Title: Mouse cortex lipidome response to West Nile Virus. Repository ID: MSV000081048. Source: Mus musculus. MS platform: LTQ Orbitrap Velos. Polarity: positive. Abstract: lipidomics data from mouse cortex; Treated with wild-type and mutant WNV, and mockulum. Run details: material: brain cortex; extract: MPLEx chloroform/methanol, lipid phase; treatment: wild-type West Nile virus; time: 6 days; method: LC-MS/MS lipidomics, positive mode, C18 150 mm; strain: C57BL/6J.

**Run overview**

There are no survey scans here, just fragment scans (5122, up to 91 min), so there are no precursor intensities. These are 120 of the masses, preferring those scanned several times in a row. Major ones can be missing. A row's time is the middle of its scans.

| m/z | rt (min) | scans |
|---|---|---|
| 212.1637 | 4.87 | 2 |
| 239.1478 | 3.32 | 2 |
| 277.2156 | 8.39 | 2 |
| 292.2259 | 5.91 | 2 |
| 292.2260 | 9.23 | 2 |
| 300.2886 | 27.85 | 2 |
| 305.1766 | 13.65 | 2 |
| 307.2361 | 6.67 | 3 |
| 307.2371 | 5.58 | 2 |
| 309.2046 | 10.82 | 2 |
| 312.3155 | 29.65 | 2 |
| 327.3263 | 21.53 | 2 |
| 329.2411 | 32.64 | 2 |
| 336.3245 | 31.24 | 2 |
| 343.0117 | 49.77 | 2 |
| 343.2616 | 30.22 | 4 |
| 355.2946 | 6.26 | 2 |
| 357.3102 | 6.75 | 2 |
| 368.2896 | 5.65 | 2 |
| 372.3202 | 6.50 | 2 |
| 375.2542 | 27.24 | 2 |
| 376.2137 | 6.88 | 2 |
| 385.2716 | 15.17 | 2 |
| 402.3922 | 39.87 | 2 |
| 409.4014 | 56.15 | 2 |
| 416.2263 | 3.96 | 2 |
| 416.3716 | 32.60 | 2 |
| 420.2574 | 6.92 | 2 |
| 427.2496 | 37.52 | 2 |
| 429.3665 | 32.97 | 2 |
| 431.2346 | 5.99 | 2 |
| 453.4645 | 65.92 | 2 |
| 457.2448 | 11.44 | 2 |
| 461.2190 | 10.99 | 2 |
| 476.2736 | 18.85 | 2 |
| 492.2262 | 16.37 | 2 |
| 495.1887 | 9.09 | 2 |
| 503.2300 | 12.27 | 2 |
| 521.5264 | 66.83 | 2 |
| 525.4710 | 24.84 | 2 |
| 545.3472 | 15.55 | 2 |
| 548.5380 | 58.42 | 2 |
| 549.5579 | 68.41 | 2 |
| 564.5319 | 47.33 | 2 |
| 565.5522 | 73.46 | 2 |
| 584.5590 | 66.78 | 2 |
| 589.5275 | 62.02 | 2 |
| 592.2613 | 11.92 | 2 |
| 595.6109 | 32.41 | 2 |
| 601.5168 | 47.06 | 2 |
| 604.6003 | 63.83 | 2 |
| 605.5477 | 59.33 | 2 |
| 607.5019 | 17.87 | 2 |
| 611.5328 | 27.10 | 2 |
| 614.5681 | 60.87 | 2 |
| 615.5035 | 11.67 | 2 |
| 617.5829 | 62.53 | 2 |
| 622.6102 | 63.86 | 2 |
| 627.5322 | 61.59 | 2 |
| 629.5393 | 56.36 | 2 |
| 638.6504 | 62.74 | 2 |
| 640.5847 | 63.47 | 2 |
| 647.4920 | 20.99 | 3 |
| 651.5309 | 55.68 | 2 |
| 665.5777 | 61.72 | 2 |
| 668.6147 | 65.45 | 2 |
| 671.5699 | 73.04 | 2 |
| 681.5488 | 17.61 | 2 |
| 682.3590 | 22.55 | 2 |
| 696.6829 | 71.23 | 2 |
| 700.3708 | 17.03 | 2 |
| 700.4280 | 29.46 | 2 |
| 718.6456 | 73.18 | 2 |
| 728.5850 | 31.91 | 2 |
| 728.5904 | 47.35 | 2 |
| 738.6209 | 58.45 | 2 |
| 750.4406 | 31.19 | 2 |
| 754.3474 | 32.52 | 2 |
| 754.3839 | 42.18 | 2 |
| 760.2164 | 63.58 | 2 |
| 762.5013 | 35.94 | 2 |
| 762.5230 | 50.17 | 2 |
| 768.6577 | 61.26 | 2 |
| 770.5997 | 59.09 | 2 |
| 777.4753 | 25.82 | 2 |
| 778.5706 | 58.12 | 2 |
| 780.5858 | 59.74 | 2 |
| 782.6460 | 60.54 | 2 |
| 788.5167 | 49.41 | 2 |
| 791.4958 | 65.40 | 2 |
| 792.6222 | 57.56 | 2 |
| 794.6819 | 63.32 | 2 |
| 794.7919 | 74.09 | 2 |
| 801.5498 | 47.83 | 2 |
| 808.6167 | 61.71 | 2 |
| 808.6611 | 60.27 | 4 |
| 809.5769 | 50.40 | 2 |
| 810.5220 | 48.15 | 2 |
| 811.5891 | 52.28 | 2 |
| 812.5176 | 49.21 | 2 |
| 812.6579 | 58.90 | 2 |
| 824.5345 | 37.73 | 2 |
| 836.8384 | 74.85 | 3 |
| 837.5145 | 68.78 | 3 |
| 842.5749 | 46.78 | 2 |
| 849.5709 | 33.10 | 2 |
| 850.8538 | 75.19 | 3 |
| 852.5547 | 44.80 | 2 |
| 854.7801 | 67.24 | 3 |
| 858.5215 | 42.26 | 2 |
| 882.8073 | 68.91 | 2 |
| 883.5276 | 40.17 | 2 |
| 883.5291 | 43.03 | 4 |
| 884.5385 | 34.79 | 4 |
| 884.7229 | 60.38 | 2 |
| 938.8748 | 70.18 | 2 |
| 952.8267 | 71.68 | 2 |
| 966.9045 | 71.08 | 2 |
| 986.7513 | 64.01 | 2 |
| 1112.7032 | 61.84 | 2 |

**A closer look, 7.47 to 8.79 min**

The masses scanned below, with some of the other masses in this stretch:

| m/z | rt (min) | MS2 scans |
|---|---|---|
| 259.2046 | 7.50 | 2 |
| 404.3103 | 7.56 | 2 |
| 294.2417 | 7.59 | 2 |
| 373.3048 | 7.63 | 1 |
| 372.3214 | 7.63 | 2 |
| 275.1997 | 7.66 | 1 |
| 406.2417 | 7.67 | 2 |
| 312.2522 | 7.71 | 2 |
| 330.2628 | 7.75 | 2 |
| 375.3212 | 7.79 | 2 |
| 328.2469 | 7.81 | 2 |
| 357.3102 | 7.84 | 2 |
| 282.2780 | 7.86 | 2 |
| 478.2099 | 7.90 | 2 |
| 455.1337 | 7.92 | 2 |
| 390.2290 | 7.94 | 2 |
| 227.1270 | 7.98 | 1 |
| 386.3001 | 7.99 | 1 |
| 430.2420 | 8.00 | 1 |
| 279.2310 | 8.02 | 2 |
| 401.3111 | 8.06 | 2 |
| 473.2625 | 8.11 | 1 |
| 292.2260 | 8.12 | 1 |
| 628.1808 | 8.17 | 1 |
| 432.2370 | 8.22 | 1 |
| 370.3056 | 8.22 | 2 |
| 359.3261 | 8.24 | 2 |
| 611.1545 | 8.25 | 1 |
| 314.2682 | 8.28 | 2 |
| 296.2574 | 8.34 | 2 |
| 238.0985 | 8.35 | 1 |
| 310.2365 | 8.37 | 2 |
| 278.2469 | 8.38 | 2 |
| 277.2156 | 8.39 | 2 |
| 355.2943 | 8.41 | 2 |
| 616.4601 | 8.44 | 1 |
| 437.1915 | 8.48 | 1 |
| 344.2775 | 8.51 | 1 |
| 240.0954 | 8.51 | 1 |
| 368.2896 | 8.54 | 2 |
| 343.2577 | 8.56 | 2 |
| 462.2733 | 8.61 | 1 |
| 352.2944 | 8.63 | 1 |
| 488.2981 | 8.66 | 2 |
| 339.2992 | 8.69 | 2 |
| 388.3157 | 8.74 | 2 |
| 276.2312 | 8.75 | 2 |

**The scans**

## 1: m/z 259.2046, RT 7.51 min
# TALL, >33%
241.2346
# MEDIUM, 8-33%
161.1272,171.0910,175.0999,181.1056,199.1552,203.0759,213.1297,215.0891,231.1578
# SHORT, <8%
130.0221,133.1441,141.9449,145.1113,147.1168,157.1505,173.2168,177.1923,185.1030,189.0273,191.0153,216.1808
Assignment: Tentative composition C18H27O+. This scan alone may not settle the call. Much of the strong signal is not assigned to this ion.

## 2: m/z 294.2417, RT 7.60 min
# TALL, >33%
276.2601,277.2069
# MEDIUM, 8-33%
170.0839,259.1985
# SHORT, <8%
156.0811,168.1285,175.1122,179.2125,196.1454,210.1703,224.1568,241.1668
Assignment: Ion formula C18H32NO2+; adduct and structure open. This scan alone may not settle the call. Much of the strong signal is not assigned to this ion.

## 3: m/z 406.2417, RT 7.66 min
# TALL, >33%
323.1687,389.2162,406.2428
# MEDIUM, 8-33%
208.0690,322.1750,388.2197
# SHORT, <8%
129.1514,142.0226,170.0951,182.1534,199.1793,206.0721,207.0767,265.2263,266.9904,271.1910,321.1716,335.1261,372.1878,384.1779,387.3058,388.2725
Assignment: Neutral losses: NH3 to 389.2162. Formula: undetermined. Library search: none.

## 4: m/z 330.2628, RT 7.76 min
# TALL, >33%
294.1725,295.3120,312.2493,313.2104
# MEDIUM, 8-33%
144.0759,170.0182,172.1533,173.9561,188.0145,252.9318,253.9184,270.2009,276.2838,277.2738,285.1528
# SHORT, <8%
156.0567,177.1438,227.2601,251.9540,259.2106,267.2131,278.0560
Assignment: Tentative composition C18H36NO4+. Much of the strong signal is not assigned to this ion.

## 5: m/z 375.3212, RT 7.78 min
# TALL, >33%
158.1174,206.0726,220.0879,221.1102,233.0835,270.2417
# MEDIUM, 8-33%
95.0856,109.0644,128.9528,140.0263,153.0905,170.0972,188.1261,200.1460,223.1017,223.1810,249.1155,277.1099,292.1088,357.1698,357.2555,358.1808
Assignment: By mass alone: 158.1174 C8H16NO2+, 109.0644 C7H9O+, 95.0856 C7H11+. Formula: undetermined. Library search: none.

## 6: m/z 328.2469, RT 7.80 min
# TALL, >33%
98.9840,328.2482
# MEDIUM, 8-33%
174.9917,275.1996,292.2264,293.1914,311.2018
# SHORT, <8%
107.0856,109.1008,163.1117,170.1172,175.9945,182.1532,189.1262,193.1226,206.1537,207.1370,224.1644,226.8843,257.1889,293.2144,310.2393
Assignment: Tentative composition C18H34NO4+. Another ion of the same compound would help confirm this.

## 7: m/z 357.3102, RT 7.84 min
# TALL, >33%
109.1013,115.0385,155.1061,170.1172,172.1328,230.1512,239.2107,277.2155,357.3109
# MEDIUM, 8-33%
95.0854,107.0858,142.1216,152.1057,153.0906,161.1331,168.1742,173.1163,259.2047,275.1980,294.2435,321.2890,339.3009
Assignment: Neutral losses: H2O to 339.3009, 2 H2O to 321.2890. Tentative formulas, best first: C20H41N2O3+ 0.82. If right, neutral C20H40N2O3, [M+H]+. Under C20H41N2O3+: assigned product ions: 339.3009 C20H39N2O2+, 321.2890 C20H37N2O+, 239.2107 C14H27N2O+, 173.1163 C9H17O3+, 172.1328 C9H18NO2+, 170.1172 C9H16NO2+, 168.1742 C11H22N+, 155.1061 C9H15O2+, 153.0906 C9H13O2+, 152.1057 C9H14NO+, 142.1216 C8H16NO+, 115.0385 C5H7O3+, 109.1013 C8H13+, 107.0858 C8H11+, 95.0854 C7H11+. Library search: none.

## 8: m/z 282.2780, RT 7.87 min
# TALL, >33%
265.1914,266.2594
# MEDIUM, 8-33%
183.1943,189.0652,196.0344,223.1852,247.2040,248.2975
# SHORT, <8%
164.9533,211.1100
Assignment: Tentative composition C18H36NO+. Much of the strong signal is not assigned to this ion.

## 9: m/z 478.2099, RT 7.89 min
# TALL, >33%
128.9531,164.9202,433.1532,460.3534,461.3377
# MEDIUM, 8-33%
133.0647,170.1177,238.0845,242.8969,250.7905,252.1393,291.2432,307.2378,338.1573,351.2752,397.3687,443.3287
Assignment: Neutral losses: C2H7N to 433.1532. By mass alone: 170.1177 C9H16NO2+. Formula: undetermined. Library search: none.

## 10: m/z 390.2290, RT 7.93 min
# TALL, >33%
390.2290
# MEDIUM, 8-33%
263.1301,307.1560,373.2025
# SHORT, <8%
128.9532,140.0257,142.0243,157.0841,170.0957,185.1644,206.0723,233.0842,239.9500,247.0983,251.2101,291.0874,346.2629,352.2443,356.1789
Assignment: Neutral losses: NH3 to 373.2025. Tentative formulas, best first: C22H33ClN3O+ 0.68. If right, neutral C22H32ClN3O, [M+H]+. Under C22H33ClN3O+: peaks explained: 373.2025 C22H30ClN2O+, 307.1560 C17H24ClN2O+, 263.1301 C15H20ClN2+, 251.2101 C15H27N2O+, 206.0723 C12H13ClN+, 185.1644 C10H21N2O+, 170.0957 C12H12N+, 140.0257 C7H7ClN+. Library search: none.

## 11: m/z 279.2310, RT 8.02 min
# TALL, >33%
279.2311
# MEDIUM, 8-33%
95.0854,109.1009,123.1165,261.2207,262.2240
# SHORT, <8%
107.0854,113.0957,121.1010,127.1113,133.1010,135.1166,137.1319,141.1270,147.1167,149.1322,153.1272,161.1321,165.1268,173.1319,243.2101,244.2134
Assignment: Ion formula C18H31O2+; adduct and structure open.
Assigned peaks: 95.0854 C7H11+ (C11H20O2 lost); 107.0854 C8H11+ (C10H20O2 lost); 109.1009 C8H13+ (C10H18O2 lost); 113.0957 C7H13O+ (C11H18O lost); 121.1010 C9H13+ (C9H18O2 lost); 123.1165 C9H15+ (C9H16O2 lost); 127.1113 C8H15O+ (C10H16O lost); 133.1010 C10H13+ (C8H18O2 lost); 135.1166 C10H15+ (C8H16O2 lost); 137.1319 C10H17+ (C8H14O2 lost); 141.1270 C9H17O+ (C9H14O lost); 147.1167 C11H15+ (C7H16O2 lost); 149.1322 C11H17+ (C7H14O2 lost); 153.1272 C10H17O+ (C8H14O lost); 161.1321 C12H17+ (C6H14O2 lost); 165.1268 C11H17O+ (C7H14O lost); 243.2101 C18H27+ (2 H2O lost); 261.2207 C18H29O+ (H2O lost); 279.2311 precursor

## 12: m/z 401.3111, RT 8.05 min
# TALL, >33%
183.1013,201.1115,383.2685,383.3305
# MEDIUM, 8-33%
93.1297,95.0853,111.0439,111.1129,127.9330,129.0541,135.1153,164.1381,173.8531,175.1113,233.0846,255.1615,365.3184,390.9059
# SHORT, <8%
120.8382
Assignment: By mass alone: 111.0439 C6H7O2+, 95.0853 C7H11+. Formula: undetermined. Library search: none.

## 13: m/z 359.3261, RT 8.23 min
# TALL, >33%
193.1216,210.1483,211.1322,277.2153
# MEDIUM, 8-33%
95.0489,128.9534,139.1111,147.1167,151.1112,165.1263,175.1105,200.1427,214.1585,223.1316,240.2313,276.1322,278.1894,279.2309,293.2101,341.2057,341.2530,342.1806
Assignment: By mass alone: 147.1167 C11H15+, 95.0489 C6H7O+. Formula: undetermined. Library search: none.

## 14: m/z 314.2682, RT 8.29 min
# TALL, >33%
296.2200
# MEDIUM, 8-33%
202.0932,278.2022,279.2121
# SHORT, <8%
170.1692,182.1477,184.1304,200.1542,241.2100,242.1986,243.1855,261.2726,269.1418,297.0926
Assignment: Ion formula C18H36NO3+; adduct and structure open. This scan alone may not settle the call. Much of the strong signal is not assigned to this ion.

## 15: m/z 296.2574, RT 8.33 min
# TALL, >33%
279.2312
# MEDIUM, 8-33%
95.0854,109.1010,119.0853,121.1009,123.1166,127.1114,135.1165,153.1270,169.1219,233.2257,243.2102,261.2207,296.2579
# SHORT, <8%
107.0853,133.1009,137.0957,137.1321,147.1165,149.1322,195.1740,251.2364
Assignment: Ion formula C18H34NO2+; adduct and structure open.
Assigned peaks: 95.0854 C7H11+; 107.0853 C8H11+ (C10H23NO2 lost); 109.1010 C8H13+ (C10H21NO2 lost); 119.0853 C9H11+; 121.1009 C9H13+ (C9H21NO2 lost); 123.1166 C9H15+ (C9H19NO2 lost); 127.1114 C8H15O+ (C10H19NO lost); 133.1009 C10H13+; 135.1165 C10H15+ (C8H19NO2 lost); 137.0957 C9H13O+ (C9H21NO lost); 137.1321 C10H17+ (C8H17NO2 lost); 147.1165 C11H15+; 149.1322 C11H17+ (C7H17NO2 lost); 153.1270 C10H17O+ (C8H17NO lost); 169.1219 C10H17O2+ (C8H17N lost); 195.1740 C13H23O+ (C5H11NO lost); 233.2257 C17H29+ (CH5NO2 lost); 243.2102 C18H27+ (2 H2O + NH3 lost); 251.2364 C17H31O+ (CH3NO lost); 261.2207 C18H29O+ (H2O + NH3 lost); 279.2312 C18H31O2+ (NH3 lost); 296.2579 precursor

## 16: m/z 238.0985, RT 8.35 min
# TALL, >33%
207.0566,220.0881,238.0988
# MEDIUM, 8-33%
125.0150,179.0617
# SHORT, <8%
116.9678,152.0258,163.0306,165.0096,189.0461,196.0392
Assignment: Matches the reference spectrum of Ketamine. Formula C13H16ClNO, ion [M+H]+, structure CNC1(c2ccccc2Cl)CCCCC1=O.
Assigned peaks: 125.0150 C7H6Cl+ chlorobenzyl; 152.0258 C8H7ClN+ (C5H10O lost); 163.0306 C10H8Cl+ (C3H9NO lost); 179.0617 C11H12Cl+ (C2H5NO lost); 189.0461 C12H10Cl+; 207.0566 C12H12ClO+ (CH5N lost); 220.0881 C13H15ClN+ (H2O lost); 238.0988 precursor

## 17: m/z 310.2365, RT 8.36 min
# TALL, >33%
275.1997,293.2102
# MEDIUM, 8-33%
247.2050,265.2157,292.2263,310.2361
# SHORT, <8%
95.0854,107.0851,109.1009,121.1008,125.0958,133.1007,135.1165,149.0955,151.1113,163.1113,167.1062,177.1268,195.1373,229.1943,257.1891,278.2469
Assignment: Ion formula C18H32NO3+; adduct and structure open.
Assigned peaks: 195.1373 C12H19O2+ (C6H13NO lost); 229.1943 C17H25+; 247.2050 C17H27O+ (CH5NO2 lost); 257.1891 C18H25O+ (2 H2O + NH3 lost); 265.2157 C17H29O2+ (CH3NO lost); 275.1997 C18H27O2+ (H2O + NH3 lost); 292.2263 C18H30NO2+ (H2O lost); 293.2102 C18H29O3+ (NH3 lost); 310.2361 precursor

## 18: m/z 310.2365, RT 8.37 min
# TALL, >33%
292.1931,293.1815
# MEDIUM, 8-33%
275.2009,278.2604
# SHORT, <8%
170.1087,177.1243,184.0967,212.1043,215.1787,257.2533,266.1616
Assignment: Ion formula C18H32NO3+; adduct and structure open. This scan alone may not settle the call. Much of the strong signal is not assigned to this ion.

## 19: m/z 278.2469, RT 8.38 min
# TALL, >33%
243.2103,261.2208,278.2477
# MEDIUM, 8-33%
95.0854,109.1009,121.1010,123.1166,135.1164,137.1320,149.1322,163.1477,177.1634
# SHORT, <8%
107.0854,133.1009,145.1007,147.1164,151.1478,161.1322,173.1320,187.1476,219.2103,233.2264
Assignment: Ion formula C18H32NO+; adduct and structure open.
Assigned peaks: 95.0854 C7H11+ (C11H21NO lost); 107.0854 C8H11+ (C10H21NO lost); 109.1009 C8H13+ (C10H19NO lost); 121.1010 C9H13+ (C9H19NO lost); 123.1166 C9H15+ (C9H17NO lost); 133.1009 C10H13+ (C8H19NO lost); 135.1164 C10H15+ (C8H17NO lost); 137.1320 C10H17+ (C8H15NO lost); 145.1007 C11H13+; 147.1164 C11H15+ (C7H17NO lost); 149.1322 C11H17+ (C7H15NO lost); 151.1478 C11H19+ (C7H13NO lost); 161.1322 C12H17+ (C6H15NO lost); 163.1477 C12H19+ (C6H13NO lost); 177.1634 C13H21+ (C5H11NO lost); 219.2103 C16H27+ (C2H5NO lost); 233.2264 C17H29+ (CH3NO lost); 243.2103 C18H27+ (H2O + NH3 lost); 261.2208 C18H29O+ (NH3 lost); 278.2477 precursor

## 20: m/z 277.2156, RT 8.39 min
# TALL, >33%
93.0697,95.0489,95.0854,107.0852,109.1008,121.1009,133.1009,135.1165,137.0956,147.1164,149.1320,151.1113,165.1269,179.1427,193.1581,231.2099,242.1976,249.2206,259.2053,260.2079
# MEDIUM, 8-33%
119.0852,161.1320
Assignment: Neutral losses: H2O to 259.2053, CO to 249.2206, CH2O2 to 231.2099. By mass alone: 165.1269 C11H17O+, 161.1320 C12H17+, 151.1113 C10H15O+, 149.1320 C11H17+, 147.1164 C11H15+, 137.0956 C9H13O+, 135.1165 C10H15+, 133.1009 C10H13+, 121.1009 C9H13+, 119.0852 C9H11+, 109.1008 C8H13+, 107.0852 C8H11+, 95.0854 C7H11+, 95.0489 C6H7O+, 93.0697 C7H9+. Formula: undetermined. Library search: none.

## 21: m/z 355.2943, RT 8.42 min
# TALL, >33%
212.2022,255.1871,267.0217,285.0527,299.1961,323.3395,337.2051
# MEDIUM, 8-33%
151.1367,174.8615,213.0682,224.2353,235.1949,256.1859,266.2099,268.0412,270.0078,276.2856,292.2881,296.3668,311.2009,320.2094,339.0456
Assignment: Tentative composition C20H39N2O3+. This scan alone may not settle the call. Much of the strong signal is not assigned to this ion.

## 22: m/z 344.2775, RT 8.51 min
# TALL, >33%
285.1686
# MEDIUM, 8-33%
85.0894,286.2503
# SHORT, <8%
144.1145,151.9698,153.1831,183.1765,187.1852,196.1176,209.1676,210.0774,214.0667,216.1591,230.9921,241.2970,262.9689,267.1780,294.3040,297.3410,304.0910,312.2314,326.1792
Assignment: Tentative composition C19H38NO4+. Much of the strong signal is not assigned to this ion.

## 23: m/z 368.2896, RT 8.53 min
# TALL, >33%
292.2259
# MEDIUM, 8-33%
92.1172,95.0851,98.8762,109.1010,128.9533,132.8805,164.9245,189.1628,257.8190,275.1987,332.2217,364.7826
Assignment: By mass alone: 109.1010 C8H13+, 95.0851 C7H11+. Formula: undetermined. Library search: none.

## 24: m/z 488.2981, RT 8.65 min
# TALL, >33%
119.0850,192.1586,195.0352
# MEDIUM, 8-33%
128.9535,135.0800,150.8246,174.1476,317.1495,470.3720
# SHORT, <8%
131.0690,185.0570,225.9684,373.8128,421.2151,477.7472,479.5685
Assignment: Tentative composition C28H42NO6+.
Assigned peaks: 119.0850 C9H11+; 131.0690 C6H11O3+; 135.0800 C9H11O+; 174.1476 C9H20NO2+; 192.1586 C9H22NO3+

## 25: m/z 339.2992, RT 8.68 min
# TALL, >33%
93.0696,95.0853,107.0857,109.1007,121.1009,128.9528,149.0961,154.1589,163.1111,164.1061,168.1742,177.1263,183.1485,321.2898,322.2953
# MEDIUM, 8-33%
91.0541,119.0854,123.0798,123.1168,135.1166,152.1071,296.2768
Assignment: Tentative composition C20H39N2O2+.
Assigned peaks: 91.0541 C7H7+; 93.0696 C7H9+; 95.0853 C7H11+; 107.0857 C8H11+; 109.1007 C8H13+; 119.0854 C9H11+; 121.1009 C9H13+; 123.0798 C8H11O+; 123.1168 C9H15+; 135.1166 C10H15+; 149.0961 C10H13O+; 152.1071 C9H14NO+ (C11H25NO lost); 154.1589 C10H20N+ (C10H19NO2 lost); 163.1111 C11H15O+; 164.1061 C10H14NO+; 168.1742 C11H22N+ (C9H17NO2 lost); 177.1263 C12H17O+; 183.1485 C10H19N2O+ (C10H20O lost); 321.2898 C20H37N2O+ (H2O lost)

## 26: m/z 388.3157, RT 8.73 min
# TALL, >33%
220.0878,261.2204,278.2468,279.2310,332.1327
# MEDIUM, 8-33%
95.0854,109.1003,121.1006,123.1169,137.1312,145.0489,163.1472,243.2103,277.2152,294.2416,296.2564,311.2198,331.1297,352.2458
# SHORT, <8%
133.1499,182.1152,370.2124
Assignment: By mass alone: 163.1472 C12H19+, 123.1169 C9H15+, 121.1006 C9H13+, 109.1003 C8H13+, 95.0854 C7H11+. Formula: undetermined. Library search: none.

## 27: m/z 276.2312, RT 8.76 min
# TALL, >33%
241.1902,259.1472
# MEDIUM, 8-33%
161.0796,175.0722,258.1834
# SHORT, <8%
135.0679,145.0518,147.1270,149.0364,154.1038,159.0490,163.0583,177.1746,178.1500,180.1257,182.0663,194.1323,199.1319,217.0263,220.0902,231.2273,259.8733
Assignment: Ion formula C18H30NO+; adduct and structure open. This scan alone may not settle the call. Much of the strong signal is not assigned to this ion.

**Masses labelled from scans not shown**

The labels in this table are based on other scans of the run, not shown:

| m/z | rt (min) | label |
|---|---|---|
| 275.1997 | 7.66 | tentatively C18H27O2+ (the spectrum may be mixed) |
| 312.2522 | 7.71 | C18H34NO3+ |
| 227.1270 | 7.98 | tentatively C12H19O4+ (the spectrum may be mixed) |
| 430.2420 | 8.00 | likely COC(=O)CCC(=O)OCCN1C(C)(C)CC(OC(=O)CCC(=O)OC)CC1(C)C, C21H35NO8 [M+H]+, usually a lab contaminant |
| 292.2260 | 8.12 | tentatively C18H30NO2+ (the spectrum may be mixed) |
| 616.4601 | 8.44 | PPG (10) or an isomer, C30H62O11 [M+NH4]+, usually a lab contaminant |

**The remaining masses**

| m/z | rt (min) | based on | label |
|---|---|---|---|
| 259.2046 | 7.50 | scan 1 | tentatively C18H27O+ (the spectrum may be mixed) |
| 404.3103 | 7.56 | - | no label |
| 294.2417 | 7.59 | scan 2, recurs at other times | probably C18H32NO2+ (the spectrum may be mixed) (perhaps background, or a peak's tail) |
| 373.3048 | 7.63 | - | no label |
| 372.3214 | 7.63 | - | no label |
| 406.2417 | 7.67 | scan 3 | no label |
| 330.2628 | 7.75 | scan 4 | tentatively C18H36NO4+ (the spectrum may be mixed) |
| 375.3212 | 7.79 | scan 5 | no label |
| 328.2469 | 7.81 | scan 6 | tentatively C18H34NO4+ |
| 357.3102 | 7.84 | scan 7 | no label |
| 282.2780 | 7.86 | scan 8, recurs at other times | tentatively C18H36NO+ (the spectrum may be mixed) (perhaps background, or a peak's tail) |
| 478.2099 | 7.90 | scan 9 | no label |
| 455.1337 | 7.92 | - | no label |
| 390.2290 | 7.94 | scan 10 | no label |
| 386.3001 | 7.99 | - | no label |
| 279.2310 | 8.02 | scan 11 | C18H31O2+ |
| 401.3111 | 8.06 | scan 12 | no label |
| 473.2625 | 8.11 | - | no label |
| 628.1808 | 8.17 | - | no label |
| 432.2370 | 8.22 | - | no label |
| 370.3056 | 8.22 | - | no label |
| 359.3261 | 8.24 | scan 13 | no label |
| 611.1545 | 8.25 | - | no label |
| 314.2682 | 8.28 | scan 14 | probably C18H36NO3+ (the spectrum may be mixed) |
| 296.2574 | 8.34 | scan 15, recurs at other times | C18H34NO2+ (perhaps background, or a peak's tail) |
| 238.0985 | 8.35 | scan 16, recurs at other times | putatively Ketamine, C13H16ClNO [M+H]+ (perhaps background, or a peak's tail) |
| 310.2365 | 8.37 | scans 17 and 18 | C18H32NO3+ |
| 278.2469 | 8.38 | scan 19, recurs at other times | C18H32NO+ (perhaps background, or a peak's tail) |
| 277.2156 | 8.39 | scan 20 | no label |
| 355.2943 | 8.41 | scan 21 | tentatively C20H39N2O3+ (the spectrum may be mixed) |
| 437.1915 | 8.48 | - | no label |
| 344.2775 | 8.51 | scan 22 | tentatively C19H38NO4+ (the spectrum may be mixed) |
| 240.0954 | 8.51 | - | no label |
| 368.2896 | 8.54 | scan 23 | no label |
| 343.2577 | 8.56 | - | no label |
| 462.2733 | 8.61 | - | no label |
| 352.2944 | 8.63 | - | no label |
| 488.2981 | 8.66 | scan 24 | tentatively C28H42NO6+ |
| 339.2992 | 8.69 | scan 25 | tentatively C20H39N2O2+ |
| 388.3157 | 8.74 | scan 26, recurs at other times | no label (perhaps background, or a peak's tail) |
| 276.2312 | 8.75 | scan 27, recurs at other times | probably C18H30NO+ (the spectrum may be mixed) (perhaps background, or a peak's tail) |